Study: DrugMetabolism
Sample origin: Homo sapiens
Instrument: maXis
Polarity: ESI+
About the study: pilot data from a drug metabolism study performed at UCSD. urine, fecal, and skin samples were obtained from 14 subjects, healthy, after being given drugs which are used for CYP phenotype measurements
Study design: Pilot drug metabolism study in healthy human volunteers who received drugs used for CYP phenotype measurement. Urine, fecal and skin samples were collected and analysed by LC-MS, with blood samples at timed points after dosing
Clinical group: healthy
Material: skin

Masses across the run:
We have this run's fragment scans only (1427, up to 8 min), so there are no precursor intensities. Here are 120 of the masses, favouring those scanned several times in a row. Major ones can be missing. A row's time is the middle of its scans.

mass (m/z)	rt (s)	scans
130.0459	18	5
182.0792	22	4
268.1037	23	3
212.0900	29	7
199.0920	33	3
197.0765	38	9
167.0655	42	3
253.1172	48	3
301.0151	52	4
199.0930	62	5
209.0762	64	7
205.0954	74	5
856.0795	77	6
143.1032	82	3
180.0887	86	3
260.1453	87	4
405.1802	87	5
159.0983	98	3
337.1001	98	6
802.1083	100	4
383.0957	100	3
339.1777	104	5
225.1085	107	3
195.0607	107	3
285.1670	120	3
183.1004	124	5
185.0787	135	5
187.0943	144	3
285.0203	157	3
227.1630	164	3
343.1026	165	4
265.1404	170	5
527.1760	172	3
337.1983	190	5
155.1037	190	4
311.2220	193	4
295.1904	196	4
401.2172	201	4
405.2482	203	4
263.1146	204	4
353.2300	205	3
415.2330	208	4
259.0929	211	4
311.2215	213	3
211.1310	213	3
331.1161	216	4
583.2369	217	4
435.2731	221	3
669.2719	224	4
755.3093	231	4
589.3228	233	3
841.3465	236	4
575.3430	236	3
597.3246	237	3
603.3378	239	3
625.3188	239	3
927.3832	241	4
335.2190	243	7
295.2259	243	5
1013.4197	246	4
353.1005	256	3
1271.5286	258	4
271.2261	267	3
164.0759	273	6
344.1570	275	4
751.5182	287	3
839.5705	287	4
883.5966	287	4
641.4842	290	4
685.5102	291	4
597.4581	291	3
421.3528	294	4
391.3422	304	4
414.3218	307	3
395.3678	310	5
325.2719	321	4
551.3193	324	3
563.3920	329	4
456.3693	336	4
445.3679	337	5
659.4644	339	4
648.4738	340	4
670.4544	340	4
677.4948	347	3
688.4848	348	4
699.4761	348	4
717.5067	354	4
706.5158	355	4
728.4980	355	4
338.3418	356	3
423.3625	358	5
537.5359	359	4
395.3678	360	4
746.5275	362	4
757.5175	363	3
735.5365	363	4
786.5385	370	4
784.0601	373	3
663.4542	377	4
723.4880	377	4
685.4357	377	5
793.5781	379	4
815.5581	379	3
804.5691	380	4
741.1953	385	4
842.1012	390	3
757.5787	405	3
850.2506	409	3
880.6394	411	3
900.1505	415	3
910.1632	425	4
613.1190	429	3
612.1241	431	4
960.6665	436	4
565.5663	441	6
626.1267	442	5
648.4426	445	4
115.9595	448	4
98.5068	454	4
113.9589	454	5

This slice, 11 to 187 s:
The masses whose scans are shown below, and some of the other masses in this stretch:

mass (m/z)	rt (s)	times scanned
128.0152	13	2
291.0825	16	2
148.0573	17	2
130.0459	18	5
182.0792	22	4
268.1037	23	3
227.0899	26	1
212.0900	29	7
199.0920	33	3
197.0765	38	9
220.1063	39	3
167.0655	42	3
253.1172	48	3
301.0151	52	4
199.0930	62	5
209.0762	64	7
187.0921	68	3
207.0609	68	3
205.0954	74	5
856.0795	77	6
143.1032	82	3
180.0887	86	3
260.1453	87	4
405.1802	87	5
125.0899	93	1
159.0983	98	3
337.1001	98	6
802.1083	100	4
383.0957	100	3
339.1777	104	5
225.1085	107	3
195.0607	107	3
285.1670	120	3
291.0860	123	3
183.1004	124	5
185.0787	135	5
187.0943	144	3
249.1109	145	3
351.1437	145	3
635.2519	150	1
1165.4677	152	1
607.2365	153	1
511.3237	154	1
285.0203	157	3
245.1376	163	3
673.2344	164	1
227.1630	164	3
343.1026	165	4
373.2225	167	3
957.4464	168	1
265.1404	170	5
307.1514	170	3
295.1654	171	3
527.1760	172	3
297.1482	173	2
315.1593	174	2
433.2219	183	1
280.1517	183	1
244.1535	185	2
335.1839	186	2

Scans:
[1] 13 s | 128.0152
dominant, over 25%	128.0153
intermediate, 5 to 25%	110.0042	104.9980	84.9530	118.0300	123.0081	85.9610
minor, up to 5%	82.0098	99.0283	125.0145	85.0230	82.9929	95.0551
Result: [M+H]+ of C5H5NOS; best candidate, uncertain: Pyrithione, On1ccccc1=S.

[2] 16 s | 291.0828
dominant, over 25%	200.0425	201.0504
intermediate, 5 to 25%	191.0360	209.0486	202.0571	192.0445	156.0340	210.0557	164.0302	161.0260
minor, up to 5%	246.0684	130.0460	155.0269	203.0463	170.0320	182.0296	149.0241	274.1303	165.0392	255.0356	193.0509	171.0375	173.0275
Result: Ion formula probably C13H16NaO6+. This ion alone may not settle the call. Estimated probability 0.62.
Peak assignments: m/z 201.0504 C10H10NaO3+ (C3H6O3 lost)

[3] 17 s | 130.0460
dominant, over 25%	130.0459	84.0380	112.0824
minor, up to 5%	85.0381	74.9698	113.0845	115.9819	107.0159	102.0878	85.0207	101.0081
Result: Ion formula probably C3H9NNaO3+. This scan alone may not settle the call.

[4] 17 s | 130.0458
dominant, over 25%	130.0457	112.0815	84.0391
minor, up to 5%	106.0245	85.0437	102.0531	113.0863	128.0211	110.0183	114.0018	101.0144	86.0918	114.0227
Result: Ion formula probably C3H9NNaO3+. This scan alone may not settle the call.

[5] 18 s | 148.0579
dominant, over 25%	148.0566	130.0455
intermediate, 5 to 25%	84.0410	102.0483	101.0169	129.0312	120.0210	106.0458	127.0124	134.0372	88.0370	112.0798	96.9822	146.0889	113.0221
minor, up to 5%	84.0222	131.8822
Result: Ion formula probably C3H11NNaO4+. This ion alone may not settle the call. Estimated probability 0.86.
Peak assignments: m/z 148.0566 C3H11NNaO4+ (precursor); m/z 130.0455 C3H9NNaO3+ (H2O lost); m/z 84.0410 C2H7NNaO+ (CH2O2 + H2O lost)

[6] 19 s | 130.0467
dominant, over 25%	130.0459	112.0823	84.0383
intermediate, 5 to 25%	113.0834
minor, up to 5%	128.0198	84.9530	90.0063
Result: Ion formula C3H9NNaO3+; adduct and structure open. This scan alone may not settle the call.

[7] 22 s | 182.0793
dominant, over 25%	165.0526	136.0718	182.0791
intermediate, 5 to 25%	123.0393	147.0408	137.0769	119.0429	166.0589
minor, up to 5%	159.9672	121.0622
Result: Ion formula probably C9H12NO3+. This scan alone may not settle the call. Estimated probability 0.72.
Peak assignments: m/z 182.0791 C9H12NO3+ (precursor); m/z 165.0526 C9H9O3+ (NH3 lost)

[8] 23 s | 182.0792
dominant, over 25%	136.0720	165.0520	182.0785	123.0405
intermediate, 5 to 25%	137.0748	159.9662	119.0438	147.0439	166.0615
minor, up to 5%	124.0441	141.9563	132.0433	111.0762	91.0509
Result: Ion formula probably C9H12NO3+. This scan alone may not settle the call.

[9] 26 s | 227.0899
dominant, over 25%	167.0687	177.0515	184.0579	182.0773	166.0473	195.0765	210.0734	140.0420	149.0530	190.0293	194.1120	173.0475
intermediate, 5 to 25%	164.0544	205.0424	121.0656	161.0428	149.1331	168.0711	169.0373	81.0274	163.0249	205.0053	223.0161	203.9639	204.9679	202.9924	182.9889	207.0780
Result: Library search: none. No confident formula. Losses from the precursor: C2H4O2 to 167.0687.

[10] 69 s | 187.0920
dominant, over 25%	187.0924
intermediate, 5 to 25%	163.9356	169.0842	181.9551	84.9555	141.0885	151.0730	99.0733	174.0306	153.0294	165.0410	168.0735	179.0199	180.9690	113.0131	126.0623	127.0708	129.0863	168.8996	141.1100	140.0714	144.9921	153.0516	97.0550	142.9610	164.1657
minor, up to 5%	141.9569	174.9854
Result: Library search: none. No confident formula. Losses from the precursor: C2H4O2 to 127.0708.

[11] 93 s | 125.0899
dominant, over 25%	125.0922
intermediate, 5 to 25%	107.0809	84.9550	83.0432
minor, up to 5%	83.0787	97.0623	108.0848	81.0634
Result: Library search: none. No confident formula. Losses from the precursor: C2H2O to 83.0787, C3H6 to 83.0432.

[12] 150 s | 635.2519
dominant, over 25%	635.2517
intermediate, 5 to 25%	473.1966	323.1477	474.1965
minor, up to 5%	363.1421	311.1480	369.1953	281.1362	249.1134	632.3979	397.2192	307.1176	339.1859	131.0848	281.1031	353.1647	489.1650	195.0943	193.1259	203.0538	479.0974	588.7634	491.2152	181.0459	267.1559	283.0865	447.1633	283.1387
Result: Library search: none. No confident formula. Losses from the precursor: C6H10O5 to 473.1966, C12H20O10 to 311.1480.

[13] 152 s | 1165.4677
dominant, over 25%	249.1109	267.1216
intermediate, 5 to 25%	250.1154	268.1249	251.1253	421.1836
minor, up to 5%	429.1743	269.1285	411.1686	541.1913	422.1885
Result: Ion formula C56H77O26+; adduct and structure open. Estimated probability 1.00. Likely class: Lignan glycosides.
Peak assignments: m/z 421.1836 C22H29O8+; m/z 267.1216 C14H19O5+; m/z 251.1253 C14H19O4+; m/z 249.1109 C14H17O4+

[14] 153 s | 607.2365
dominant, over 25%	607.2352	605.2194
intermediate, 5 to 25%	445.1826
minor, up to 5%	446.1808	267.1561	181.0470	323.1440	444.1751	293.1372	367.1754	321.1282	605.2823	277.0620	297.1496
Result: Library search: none. Ranked ion formulas (unconfirmed): C30H39O13+ 0.35. Losses from the precursor: C6H10O5 to 445.1826.

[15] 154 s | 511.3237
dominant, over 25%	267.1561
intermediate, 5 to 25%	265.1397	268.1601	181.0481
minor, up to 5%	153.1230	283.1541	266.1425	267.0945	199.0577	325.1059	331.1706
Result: Ion formula C26H48NaO8+; adduct and structure open. Estimated probability 0.98.

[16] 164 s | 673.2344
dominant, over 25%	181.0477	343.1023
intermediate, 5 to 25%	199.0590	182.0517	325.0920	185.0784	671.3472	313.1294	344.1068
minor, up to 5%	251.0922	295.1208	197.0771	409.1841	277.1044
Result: Likely formula C30H40O17 ([M+H]+, ion C30H41O17+). Estimated probability 0.99. Likely class: Tannins.
Peak assignments: m/z 343.1023 C15H19O9+; m/z 325.0920 C15H17O8+; m/z 313.1294 C15H21O7+; m/z 251.0922 C13H15O5+; m/z 199.0590 C9H11O5+; m/z 185.0784 C9H13O4+; m/z 181.0477 C9H9O4+

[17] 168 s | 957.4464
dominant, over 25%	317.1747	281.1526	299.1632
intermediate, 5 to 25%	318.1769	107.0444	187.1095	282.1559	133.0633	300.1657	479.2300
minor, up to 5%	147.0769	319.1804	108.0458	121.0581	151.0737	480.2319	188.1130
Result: Ion formula C50H69O18+; adduct and structure open. Estimated probability 0.94.
Peak assignments: m/z 317.1747 C19H25O4+; m/z 299.1632 C19H23O3+; m/z 281.1526 C19H21O2+; m/z 187.1095 C13H15O+; m/z 133.0633 C9H9O+

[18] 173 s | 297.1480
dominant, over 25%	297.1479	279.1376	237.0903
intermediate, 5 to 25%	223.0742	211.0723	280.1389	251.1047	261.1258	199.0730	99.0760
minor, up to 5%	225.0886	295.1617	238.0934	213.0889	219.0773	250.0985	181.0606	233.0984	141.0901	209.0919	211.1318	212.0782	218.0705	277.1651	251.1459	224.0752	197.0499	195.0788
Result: Ion formula C19H21O3+; adduct and structure open. Estimated probability 1.00.
Peak assignments: m/z 297.1479 C19H21O3+ (precursor); m/z 279.1376 C19H19O2+ (H2O lost); m/z 261.1258 C19H17O+ (2 H2O lost); m/z 251.1047 C17H15O2+ (C2H6O lost); m/z 237.0903 C16H13O2+ (C3H8O lost); m/z 225.0886 C15H13O2+ (C4H8O lost); m/z 223.0742 C15H11O2+ (C4H10O lost); m/z 219.0773 C16H11O+; m/z 213.0889 C14H13O2+ (C5H8O lost); m/z 211.0723 C14H11O2+ (C5H10O lost); m/z 199.0730 C13H11O2+ (C6H10O lost); m/z 195.0788 C14H11O+; m/z 141.0901 C8H13O2+

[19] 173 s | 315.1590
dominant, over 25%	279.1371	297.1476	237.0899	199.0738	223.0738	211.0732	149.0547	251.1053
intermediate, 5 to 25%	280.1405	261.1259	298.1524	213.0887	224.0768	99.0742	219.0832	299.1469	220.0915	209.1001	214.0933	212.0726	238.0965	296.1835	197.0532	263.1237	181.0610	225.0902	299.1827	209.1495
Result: Likely formula C19H22O4 ([M+H]+, ion C19H23O4+). Estimated probability 0.91.
Candidates for C19H22O4 [M+H]+, with the chance of each: Oc1ccc2cc1-c1cc(ccc1O)CCC(O)CC(O)CC2, p=0.39; not listed, p=0.61
Peak assignments: m/z 297.1476 C19H21O3+ (H2O lost); m/z 279.1371 C19H19O2+ (2 H2O lost); m/z 261.1259 C19H17O+ (3 H2O lost); m/z 251.1053 C17H15O2+; m/z 237.0899 C16H13O2+; m/z 225.0902 C15H13O2+ (C4H10O2 lost); m/z 213.0887 C14H13O2+; m/z 211.0732 C14H11O2+; m/z 199.0738 C13H11O2+

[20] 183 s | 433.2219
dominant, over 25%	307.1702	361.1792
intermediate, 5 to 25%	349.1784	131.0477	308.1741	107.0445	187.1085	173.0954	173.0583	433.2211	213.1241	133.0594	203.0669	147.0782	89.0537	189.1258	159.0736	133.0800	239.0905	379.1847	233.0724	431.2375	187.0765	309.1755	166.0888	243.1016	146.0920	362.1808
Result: Likely formula C24H32O7 ([M+H]+, ion C24H33O7+). Estimated probability 0.95.
Peak assignments: m/z 433.2211 C24H33O7+ (precursor); m/z 379.1847 C24H27O4+ (3 H2O lost); m/z 361.1792 C24H25O3+; m/z 349.1784 C23H25O3+; m/z 307.1702 C21H23O2+; m/z 243.1016 C15H15O3+; m/z 239.0905 C12H15O5+; m/z 189.1258 C13H17O+; m/z 187.0765 C12H11O2+; m/z 173.0954 C12H13O+; m/z 173.0583 C11H9O2+; m/z 147.0782 C10H11O+; m/z 131.0477 C9H7O+

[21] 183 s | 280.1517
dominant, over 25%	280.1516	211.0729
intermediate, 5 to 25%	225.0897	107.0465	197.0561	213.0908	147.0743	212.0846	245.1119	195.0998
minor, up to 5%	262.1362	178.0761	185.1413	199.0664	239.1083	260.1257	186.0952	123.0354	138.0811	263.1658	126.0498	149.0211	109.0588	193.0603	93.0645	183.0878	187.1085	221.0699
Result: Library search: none. No confident formula. Losses from the precursor: H2O + NH3 to 245.1119.

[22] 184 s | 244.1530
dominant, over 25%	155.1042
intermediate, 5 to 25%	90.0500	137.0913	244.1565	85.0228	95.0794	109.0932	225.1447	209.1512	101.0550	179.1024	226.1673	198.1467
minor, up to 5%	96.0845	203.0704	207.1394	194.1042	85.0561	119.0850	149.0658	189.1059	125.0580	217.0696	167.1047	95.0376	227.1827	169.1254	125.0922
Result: Ion formula probably C12H22NO4+. This scan alone may not settle the call. Some main peaks are unassigned, so the spectrum may be mixed.

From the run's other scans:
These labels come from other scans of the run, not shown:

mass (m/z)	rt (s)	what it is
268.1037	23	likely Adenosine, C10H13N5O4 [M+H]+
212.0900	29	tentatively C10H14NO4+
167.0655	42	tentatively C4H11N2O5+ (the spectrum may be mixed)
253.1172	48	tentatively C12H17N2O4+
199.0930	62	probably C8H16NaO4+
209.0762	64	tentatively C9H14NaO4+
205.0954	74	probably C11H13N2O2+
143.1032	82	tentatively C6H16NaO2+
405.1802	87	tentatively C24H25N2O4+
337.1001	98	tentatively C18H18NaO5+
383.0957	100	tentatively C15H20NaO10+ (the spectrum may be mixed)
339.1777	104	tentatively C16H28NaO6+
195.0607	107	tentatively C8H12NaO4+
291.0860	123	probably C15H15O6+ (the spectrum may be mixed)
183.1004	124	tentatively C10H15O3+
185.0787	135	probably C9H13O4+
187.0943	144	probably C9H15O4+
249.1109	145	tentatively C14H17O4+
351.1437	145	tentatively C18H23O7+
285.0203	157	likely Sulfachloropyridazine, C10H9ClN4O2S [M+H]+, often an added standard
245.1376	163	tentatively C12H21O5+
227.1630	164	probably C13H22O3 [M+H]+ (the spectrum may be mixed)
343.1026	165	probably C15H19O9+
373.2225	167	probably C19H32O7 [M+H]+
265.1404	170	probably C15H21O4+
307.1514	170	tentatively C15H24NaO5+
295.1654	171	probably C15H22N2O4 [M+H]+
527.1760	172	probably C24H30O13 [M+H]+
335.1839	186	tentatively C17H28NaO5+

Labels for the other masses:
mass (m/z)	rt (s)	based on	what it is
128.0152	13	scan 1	tentatively Pyrithione, C5H5NOS [M+H]+
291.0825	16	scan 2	tentatively C13H16NaO6+
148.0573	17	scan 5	tentatively C3H11NNaO4+
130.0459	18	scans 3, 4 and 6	tentatively C3H9NNaO3+
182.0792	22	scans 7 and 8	tentatively C9H12NO3+
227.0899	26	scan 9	unassigned
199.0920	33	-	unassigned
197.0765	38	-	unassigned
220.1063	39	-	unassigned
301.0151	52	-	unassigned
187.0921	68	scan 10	unassigned
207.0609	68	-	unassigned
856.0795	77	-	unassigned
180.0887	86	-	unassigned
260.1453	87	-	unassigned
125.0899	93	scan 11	unassigned
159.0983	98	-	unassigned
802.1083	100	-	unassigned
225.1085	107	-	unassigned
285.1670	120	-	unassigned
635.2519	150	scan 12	unassigned
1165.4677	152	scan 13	C56H77O26+
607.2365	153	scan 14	unassigned
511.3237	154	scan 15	C26H48NaO8+
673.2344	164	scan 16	probably C30H40O17 [M+H]+
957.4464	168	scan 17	C50H69O18+
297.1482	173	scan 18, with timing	probably [M+H-H2O]+ of the molecule that gives 315.1593 (C19H22O4)
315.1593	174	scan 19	probably C19H22O4 [M+H]+
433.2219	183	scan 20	probably C24H32O7 [M+H]+
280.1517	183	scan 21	unassigned
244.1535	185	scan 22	tentatively C12H22NO4+ (the spectrum may be mixed)

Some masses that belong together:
- At 174 s, 2 masses probably come from one molecule, C19H22O4: 315.1593 [M+H]+ and 297.1482 [M+H-H2O]+.